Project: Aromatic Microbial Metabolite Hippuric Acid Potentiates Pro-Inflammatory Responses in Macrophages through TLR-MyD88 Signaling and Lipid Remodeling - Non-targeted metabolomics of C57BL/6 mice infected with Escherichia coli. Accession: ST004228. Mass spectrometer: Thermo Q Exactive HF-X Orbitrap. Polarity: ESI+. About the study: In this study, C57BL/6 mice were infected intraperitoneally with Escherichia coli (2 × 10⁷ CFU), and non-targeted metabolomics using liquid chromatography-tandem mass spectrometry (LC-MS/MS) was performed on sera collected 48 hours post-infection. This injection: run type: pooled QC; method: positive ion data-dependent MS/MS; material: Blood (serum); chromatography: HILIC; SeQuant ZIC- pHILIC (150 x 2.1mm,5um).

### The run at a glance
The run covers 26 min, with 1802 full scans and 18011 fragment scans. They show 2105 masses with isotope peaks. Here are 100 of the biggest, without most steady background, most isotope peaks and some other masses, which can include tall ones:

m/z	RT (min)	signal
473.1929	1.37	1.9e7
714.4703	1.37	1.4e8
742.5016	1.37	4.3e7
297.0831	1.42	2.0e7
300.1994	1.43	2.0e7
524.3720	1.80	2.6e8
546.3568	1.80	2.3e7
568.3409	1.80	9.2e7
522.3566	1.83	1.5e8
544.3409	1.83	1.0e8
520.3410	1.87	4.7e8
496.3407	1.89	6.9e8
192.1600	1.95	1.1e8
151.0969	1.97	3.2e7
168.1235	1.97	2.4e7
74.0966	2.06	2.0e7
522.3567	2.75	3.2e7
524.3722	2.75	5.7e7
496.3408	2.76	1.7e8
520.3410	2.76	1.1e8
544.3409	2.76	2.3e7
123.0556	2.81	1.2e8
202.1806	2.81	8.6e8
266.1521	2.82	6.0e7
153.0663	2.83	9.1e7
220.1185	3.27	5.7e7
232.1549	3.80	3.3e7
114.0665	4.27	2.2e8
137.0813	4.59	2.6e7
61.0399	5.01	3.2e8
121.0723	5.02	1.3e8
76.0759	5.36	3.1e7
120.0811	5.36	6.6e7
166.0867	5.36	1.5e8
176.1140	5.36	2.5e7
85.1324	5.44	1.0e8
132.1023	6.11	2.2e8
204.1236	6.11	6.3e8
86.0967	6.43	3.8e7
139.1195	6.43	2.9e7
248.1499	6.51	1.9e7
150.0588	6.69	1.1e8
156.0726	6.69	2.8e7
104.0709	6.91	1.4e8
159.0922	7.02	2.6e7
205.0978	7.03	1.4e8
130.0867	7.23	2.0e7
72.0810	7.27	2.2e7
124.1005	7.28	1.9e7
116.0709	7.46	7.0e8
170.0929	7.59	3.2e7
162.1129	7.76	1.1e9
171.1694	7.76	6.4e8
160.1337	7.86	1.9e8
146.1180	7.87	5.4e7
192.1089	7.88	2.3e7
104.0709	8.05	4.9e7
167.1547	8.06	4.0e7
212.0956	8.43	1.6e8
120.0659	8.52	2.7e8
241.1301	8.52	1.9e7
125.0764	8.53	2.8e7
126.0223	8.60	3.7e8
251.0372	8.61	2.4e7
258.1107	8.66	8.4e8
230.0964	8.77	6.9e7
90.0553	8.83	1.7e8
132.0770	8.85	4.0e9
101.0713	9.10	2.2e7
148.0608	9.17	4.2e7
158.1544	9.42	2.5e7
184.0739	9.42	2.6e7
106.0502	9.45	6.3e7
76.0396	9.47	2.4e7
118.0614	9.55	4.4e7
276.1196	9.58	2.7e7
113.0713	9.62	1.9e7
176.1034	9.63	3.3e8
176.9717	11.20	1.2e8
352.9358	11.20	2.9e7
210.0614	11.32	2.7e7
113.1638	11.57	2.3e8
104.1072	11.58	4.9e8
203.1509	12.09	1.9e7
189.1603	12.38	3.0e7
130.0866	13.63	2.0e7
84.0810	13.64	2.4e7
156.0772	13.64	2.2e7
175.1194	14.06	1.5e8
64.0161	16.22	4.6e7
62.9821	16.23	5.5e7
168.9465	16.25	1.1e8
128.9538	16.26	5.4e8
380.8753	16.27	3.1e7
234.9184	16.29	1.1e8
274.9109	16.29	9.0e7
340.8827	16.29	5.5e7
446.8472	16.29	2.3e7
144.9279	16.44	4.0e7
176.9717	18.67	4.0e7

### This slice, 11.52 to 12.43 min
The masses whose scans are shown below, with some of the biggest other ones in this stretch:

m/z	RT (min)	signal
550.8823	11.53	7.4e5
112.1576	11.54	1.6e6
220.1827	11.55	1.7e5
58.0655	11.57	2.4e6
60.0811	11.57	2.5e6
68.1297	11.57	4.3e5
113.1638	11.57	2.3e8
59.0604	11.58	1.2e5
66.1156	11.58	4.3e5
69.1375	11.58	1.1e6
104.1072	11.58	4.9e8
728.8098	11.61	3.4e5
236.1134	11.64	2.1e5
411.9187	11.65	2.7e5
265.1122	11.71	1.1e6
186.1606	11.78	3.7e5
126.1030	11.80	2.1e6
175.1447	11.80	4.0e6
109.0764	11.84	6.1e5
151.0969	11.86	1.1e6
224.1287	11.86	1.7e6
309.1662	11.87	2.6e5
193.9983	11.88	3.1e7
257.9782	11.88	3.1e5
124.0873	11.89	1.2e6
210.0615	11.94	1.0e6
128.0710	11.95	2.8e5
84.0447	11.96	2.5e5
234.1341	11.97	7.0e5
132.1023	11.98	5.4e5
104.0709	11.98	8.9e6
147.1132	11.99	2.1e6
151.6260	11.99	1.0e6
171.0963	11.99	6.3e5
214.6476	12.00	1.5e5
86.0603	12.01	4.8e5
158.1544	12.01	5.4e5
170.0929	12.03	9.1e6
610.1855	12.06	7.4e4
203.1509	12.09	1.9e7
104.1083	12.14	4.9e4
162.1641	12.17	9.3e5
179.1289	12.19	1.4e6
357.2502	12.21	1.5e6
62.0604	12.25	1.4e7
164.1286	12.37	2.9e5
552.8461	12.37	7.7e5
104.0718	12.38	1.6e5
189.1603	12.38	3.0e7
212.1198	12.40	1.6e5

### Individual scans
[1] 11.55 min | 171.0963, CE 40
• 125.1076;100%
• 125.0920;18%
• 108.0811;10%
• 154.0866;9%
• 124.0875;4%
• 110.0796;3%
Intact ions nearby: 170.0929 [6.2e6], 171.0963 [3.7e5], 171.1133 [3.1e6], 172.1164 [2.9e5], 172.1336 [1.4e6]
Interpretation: Composition C7H12N3O2+; not identified further. The selected precursor is its M+1 isotope peak. The spectrum may be mixed.

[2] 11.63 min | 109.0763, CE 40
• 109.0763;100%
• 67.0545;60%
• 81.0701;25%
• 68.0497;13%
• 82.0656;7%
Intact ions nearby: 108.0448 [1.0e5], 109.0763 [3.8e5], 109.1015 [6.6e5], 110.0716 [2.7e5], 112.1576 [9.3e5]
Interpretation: Composition C6H9N2+; not identified further. Class: Diazines. May be an in-source fragment.
Annotated peaks: 109.0763 = C6H9N2+ precursor | 82.0656 = C5H8N+ | 68.0497 = C4H6N+ | 67.0545 = C5H7+

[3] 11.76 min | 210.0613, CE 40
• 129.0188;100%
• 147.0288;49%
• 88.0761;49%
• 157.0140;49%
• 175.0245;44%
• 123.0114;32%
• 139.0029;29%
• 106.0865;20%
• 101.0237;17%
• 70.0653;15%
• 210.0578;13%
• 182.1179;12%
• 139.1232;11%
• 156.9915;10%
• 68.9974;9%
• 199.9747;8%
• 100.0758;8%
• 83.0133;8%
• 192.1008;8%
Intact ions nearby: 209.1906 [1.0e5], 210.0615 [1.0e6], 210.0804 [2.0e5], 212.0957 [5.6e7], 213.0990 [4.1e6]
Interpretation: Composition C6H12NO7+; not identified further.
Annotated peaks: 175.0245 = C6H7O6+ | 157.0140 = C6H5O5+ | 147.0288 = C5H7O5+ | 129.0188 = C5H5O4+ | 101.0237 = C4H5O3+ | 83.0133 = C4H3O2+ | 68.9974 = C3HO2+

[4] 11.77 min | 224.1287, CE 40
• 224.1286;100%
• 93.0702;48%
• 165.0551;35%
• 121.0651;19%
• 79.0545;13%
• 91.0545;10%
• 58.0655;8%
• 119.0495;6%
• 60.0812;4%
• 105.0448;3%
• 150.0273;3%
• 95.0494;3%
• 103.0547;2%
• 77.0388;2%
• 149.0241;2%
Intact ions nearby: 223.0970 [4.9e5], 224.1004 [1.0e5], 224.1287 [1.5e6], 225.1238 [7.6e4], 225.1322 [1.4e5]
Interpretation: Composition C12H18NO3+; not identified further.
Annotated peaks: 224.1286 = C12H18NO3+ precursor | 165.0551 = C9H9O3+ | 121.0651 = C8H9O+ | 119.0495 = C8H7O+ | 103.0547 = C8H7+ | 95.0494 = C6H7O+ | 93.0702 = C7H9+ | 91.0545 = C7H7+ | 79.0545 = C6H7+ | 77.0388 = C6H5+ | 60.0812 = C3H10N+ | 58.0655 = C3H8N+
Candidates for C12H18NO3 [M]+, with the chance of each: tyrosine betaine, C[N+](C)(C)C(Cc1ccc(O)cc1)C(=O)O, p=0.10 | C[N+](C)(C)CC(OC(=O)O)c1ccccc1 (in silico), p=0.05 | something else, p=0.85

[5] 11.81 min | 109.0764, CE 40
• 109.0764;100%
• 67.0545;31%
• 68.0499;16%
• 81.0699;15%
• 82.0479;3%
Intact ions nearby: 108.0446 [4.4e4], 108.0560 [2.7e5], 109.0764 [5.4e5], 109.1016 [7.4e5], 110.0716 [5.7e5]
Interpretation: Composition C6H9N2+; not identified further. Class: Diazines. May be an in-source fragment.
Annotated peaks: 109.0764 = C6H9N2+ precursor | 68.0499 = C4H6N+ | 67.0545 = C5H7+

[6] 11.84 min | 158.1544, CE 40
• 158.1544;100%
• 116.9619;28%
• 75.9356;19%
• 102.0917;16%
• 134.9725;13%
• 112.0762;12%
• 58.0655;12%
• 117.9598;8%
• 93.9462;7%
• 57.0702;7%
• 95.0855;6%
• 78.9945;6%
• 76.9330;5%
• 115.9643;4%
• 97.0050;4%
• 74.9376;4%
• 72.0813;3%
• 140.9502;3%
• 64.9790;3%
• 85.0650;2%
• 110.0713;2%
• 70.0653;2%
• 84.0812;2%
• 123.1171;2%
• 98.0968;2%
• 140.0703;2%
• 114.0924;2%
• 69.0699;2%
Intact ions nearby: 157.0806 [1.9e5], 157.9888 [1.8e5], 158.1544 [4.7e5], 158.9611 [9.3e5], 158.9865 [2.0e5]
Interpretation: Tentative composition C9H20NO+.

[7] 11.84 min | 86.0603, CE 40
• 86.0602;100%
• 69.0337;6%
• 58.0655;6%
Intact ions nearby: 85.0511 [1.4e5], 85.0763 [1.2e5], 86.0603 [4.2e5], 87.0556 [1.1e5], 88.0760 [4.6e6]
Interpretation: C4H8NO+; most likely C4H7NO as [M+H]+. No structure assigned.
Annotated peaks: 86.0602 = C4H8NO+ precursor | 69.0337 = C4H5O+ | 58.0655 = C3H8N+
Candidates for C4H7NO [M+H]+, with the chance of each: 2-Pyrrolidinone, OC1=NCCC1, p=0.17 | Methacrylamide, C=C(C)C(N)=O, p=0.06 | something else, p=0.77

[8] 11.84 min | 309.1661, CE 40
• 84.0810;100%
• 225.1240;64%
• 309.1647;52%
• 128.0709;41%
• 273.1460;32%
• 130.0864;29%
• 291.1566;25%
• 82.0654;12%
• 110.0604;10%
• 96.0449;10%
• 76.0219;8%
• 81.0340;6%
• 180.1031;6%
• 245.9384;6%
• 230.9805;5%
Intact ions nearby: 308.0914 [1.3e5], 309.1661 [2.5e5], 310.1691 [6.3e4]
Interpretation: [M+H]+ of C12H24N2O7. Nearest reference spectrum fructosyl-lysine, NC(CCCCNCC(=O)C(O)C(O)C(O)CO)C(=O)O; the fit is partial, so an isomer is as likely.
Annotated peaks: 309.1647 = C12H25N2O7+ precursor | 291.1566 = C12H23N2O6+ | 273.1460 = C12H21N2O5+ | 225.1240 = C11H17N2O3+ | 180.1031 = C10H14NO2+ | 130.0864 = C6H12NO2+ | 128.0709 = C6H10NO2+ | 110.0604 = C6H8NO+ | 96.0449 = C5H6NO+ | 84.0810 = C5H10N+ | 82.0654 = C5H8N+ | 81.0340 = C5H5O+

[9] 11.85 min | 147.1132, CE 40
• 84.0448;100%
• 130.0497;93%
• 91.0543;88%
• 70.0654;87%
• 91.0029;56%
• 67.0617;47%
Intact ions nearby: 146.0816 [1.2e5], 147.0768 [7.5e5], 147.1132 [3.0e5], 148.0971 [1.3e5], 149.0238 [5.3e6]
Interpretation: Composition C6H15N2O2+; not identified further. The spectrum may be mixed.

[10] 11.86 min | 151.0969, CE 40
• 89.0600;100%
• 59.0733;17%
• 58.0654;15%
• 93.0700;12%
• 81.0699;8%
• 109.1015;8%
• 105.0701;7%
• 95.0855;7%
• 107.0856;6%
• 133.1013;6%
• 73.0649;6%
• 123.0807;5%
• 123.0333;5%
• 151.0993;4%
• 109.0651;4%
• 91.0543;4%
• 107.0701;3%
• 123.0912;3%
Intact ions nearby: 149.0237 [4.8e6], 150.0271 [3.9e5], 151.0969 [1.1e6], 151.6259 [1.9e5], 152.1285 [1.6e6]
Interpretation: [M+H]+ of C6H14O4; best candidate, uncertain: Triethylene glycol, OCCOCCOCCO. Class: Organooxygen compounds.
Annotated peaks: 89.0600 = C4H9O2+ | 73.0649 = C4H9O+
Candidates for C6H14O4 [M+H]+, with the chance of each: Triethylene glycol, OCCOCCOCCO, p=0.67 | something else, p=0.33

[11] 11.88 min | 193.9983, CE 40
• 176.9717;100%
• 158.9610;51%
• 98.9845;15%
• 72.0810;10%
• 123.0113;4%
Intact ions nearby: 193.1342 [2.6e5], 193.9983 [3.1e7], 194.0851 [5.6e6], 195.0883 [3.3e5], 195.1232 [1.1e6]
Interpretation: [M+NH4]+ of CH6O6P2, probably Medronic acid, O=P(O)(O)CP(=O)(O)O.
Annotated peaks: 176.9717 = CH7O6P2+ | 158.9610 = CH5O5P2+
Candidates for CH6O6P2 [M+NH4]+, with the chance of each: Medronic acid, O=P(O)(O)CP(=O)(O)O, p=0.80 | something else, p=0.20

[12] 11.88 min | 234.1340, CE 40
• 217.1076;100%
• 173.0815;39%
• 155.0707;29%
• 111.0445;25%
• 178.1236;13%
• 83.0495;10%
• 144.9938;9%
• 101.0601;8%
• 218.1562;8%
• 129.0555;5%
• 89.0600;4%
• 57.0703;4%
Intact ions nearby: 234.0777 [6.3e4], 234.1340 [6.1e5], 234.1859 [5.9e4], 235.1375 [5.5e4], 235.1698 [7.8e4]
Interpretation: Composition C10H20NO5+; not identified further.
Annotated peaks: 217.1076 = C10H17O5+ | 173.0815 = C8H13O4+ | 155.0707 = C8H11O3+ | 129.0555 = C6H9O3+ | 111.0445 = C6H7O2+ | 101.0601 = C5H9O2+ | 89.0600 = C4H9O2+ | 83.0495 = C5H7O+

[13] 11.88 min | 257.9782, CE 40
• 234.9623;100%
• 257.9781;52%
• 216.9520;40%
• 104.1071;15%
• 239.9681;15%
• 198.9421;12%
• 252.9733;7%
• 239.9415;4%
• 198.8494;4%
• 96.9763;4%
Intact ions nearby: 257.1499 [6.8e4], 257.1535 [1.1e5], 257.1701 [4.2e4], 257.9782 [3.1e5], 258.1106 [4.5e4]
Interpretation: Reads as inorganic or metal-containing ion.

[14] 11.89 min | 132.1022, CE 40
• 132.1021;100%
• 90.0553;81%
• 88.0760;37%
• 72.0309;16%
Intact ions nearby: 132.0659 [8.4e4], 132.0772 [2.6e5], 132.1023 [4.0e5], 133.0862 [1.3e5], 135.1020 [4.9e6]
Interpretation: C6H14NO2+; most likely C6H13NO2 as [M+H]+. No structure assigned.
Annotated peaks: 132.1021 = C6H14NO2+ precursor | 90.0553 = C3H8NO2+ | 88.0760 = C4H10NO+

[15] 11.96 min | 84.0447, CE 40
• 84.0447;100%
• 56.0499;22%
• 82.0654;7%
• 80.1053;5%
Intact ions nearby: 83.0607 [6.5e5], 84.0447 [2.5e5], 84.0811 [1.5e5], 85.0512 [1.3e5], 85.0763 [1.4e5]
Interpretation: C4H6NO+; most likely C4H5NO as [M+H]+. No structure assigned.
Annotated peaks: 84.0447 = C4H6NO+ precursor | 56.0499 = C3H6N+

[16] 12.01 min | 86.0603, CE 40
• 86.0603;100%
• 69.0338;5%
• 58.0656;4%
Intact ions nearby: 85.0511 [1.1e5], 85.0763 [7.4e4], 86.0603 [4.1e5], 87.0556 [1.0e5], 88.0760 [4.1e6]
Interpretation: C4H8NO+; most likely C4H7NO as [M+H]+. No structure assigned.
Annotated peaks: 86.0603 = C4H8NO+ precursor | 69.0338 = C4H5O+ | 58.0656 = C3H8N+
Candidates for C4H7NO [M+H]+, with the chance of each: 2-Pyrrolidinone, OC1=NCCC1, p=0.17 | Methacrylamide, C=C(C)C(N)=O, p=0.06 | something else, p=0.77

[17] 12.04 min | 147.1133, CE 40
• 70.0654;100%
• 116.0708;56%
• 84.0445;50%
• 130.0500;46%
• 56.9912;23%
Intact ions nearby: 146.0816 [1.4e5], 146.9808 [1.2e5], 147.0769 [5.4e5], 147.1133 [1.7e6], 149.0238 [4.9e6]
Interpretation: Composition C6H15N2O2+; not identified further. Class: Carboxylic acids and derivatives.
Annotated peaks: 116.0708 = C5H10NO2+ | 84.0445 = C4H6NO+ | 70.0654 = C4H8N+

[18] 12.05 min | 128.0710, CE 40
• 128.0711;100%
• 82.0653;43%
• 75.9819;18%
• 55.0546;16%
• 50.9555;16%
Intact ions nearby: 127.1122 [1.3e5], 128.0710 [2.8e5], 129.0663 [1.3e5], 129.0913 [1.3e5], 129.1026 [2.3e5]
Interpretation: Composition C6H10NO2+; not identified further.
Annotated peaks: 128.0711 = C6H10NO2+ precursor | 82.0653 = C5H8N+ | 55.0546 = C4H7+
Candidates for C6H9NO2 [M+H]+, with the chance of each: 2,3,4,5-tetrahydropyridine-2-carboxylic acid, O=C(O)C1CCCC=N1, p=0.28 | 4-Methylene-proline, C=C1CNC(C(=O)O)C1, p=0.11 | 3-Ethylidene-azetidine-2-carboxylic acid, CC=C1CNC1C(=O)O, p=0.04 | something else, p=0.57

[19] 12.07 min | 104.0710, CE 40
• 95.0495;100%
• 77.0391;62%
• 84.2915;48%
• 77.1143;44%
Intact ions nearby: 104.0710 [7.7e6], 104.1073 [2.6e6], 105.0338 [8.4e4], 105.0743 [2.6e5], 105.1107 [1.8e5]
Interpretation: Tentative composition C4H10NO2+. A better scan would help confirm this. Much of the strong signal is not assigned to this ion.

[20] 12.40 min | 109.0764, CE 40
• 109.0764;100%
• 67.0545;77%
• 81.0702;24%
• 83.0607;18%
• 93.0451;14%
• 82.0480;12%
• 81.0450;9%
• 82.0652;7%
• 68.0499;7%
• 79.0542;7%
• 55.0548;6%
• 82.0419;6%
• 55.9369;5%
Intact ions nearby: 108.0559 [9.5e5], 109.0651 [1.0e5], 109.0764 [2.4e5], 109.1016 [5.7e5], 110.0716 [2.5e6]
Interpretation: Composition C6H9N2+; not identified further. May be an in-source fragment.
Annotated peaks: 109.0764 = C6H9N2+ precursor | 93.0451 = C5H5N2+ | 83.0607 = C4H7N2+ | 82.0652 = C5H8N+ | 81.0450 = C4H5N2+ | 68.0499 = C4H6N+ | 67.0545 = C5H7+ | 55.0548 = C4H7+

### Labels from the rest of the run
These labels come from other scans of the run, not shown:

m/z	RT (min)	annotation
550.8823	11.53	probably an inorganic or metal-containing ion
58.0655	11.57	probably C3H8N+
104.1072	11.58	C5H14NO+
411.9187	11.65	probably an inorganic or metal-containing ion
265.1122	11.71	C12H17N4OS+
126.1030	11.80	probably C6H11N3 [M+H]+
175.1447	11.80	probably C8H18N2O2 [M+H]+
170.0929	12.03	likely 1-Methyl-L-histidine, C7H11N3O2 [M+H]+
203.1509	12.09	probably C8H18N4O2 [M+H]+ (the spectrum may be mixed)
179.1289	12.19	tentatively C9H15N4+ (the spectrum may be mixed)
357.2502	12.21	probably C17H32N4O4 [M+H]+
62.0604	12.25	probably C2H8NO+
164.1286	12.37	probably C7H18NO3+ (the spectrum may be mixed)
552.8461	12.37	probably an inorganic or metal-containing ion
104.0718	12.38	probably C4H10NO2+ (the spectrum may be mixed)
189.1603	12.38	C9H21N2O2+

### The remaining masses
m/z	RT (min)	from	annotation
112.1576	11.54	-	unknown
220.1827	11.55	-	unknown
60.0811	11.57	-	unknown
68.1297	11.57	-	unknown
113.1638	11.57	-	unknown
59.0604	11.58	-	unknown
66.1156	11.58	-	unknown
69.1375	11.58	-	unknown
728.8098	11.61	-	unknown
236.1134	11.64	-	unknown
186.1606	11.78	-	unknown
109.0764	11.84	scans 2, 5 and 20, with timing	probably [M+H-NH3]+ of the molecule that gives 126.1030 (C6H11N3)
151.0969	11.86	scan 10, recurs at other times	tentatively Triethylene glycol, C6H14O4 [M+H]+, usually a lab contaminant (perhaps background, or a peak's tail)
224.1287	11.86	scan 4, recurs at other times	C12H18NO3+ (perhaps background, or a peak's tail)
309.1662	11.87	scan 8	tentatively fructosyl-lysine or an isomer, C12H24N2O7 [M+H]+
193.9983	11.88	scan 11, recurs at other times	likely Medronic acid, CH6O6P2 [M+NH4]+ (perhaps background, or a peak's tail)
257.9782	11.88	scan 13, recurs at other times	probably an inorganic or metal-containing ion (perhaps background, or a peak's tail)
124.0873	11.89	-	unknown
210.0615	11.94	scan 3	C6H12NO7+
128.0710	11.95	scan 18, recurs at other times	C6H10NO2+ (perhaps background, or a peak's tail)
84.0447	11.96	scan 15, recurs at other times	probably C4H5NO [M+H]+ (perhaps background, or a peak's tail)
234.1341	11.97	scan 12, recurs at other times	C10H20NO5+ (perhaps background, or a peak's tail)
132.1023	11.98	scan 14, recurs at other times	probably C6H13NO2 [M+H]+ (perhaps background, or a peak's tail)
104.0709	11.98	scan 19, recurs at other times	tentatively C4H10NO2+ (the spectrum may be mixed) (perhaps background, or a peak's tail)
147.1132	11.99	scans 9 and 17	probably C6H15N2O2+ (the spectrum may be mixed)
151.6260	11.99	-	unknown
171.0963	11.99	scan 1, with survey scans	probably an isotope peak of 170.0929
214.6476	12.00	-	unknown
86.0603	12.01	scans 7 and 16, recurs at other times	probably C4H7NO [M+H]+ (perhaps background, or a peak's tail)
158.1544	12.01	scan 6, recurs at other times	tentatively C9H20NO+ (perhaps background, or a peak's tail)
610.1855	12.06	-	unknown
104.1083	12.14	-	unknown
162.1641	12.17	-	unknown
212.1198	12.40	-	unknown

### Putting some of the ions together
- At 11.80 min, 2 masses probably come from one molecule, C6H11N3: 126.1030 [M+H]+ and 109.0764 [M+H-NH3]+.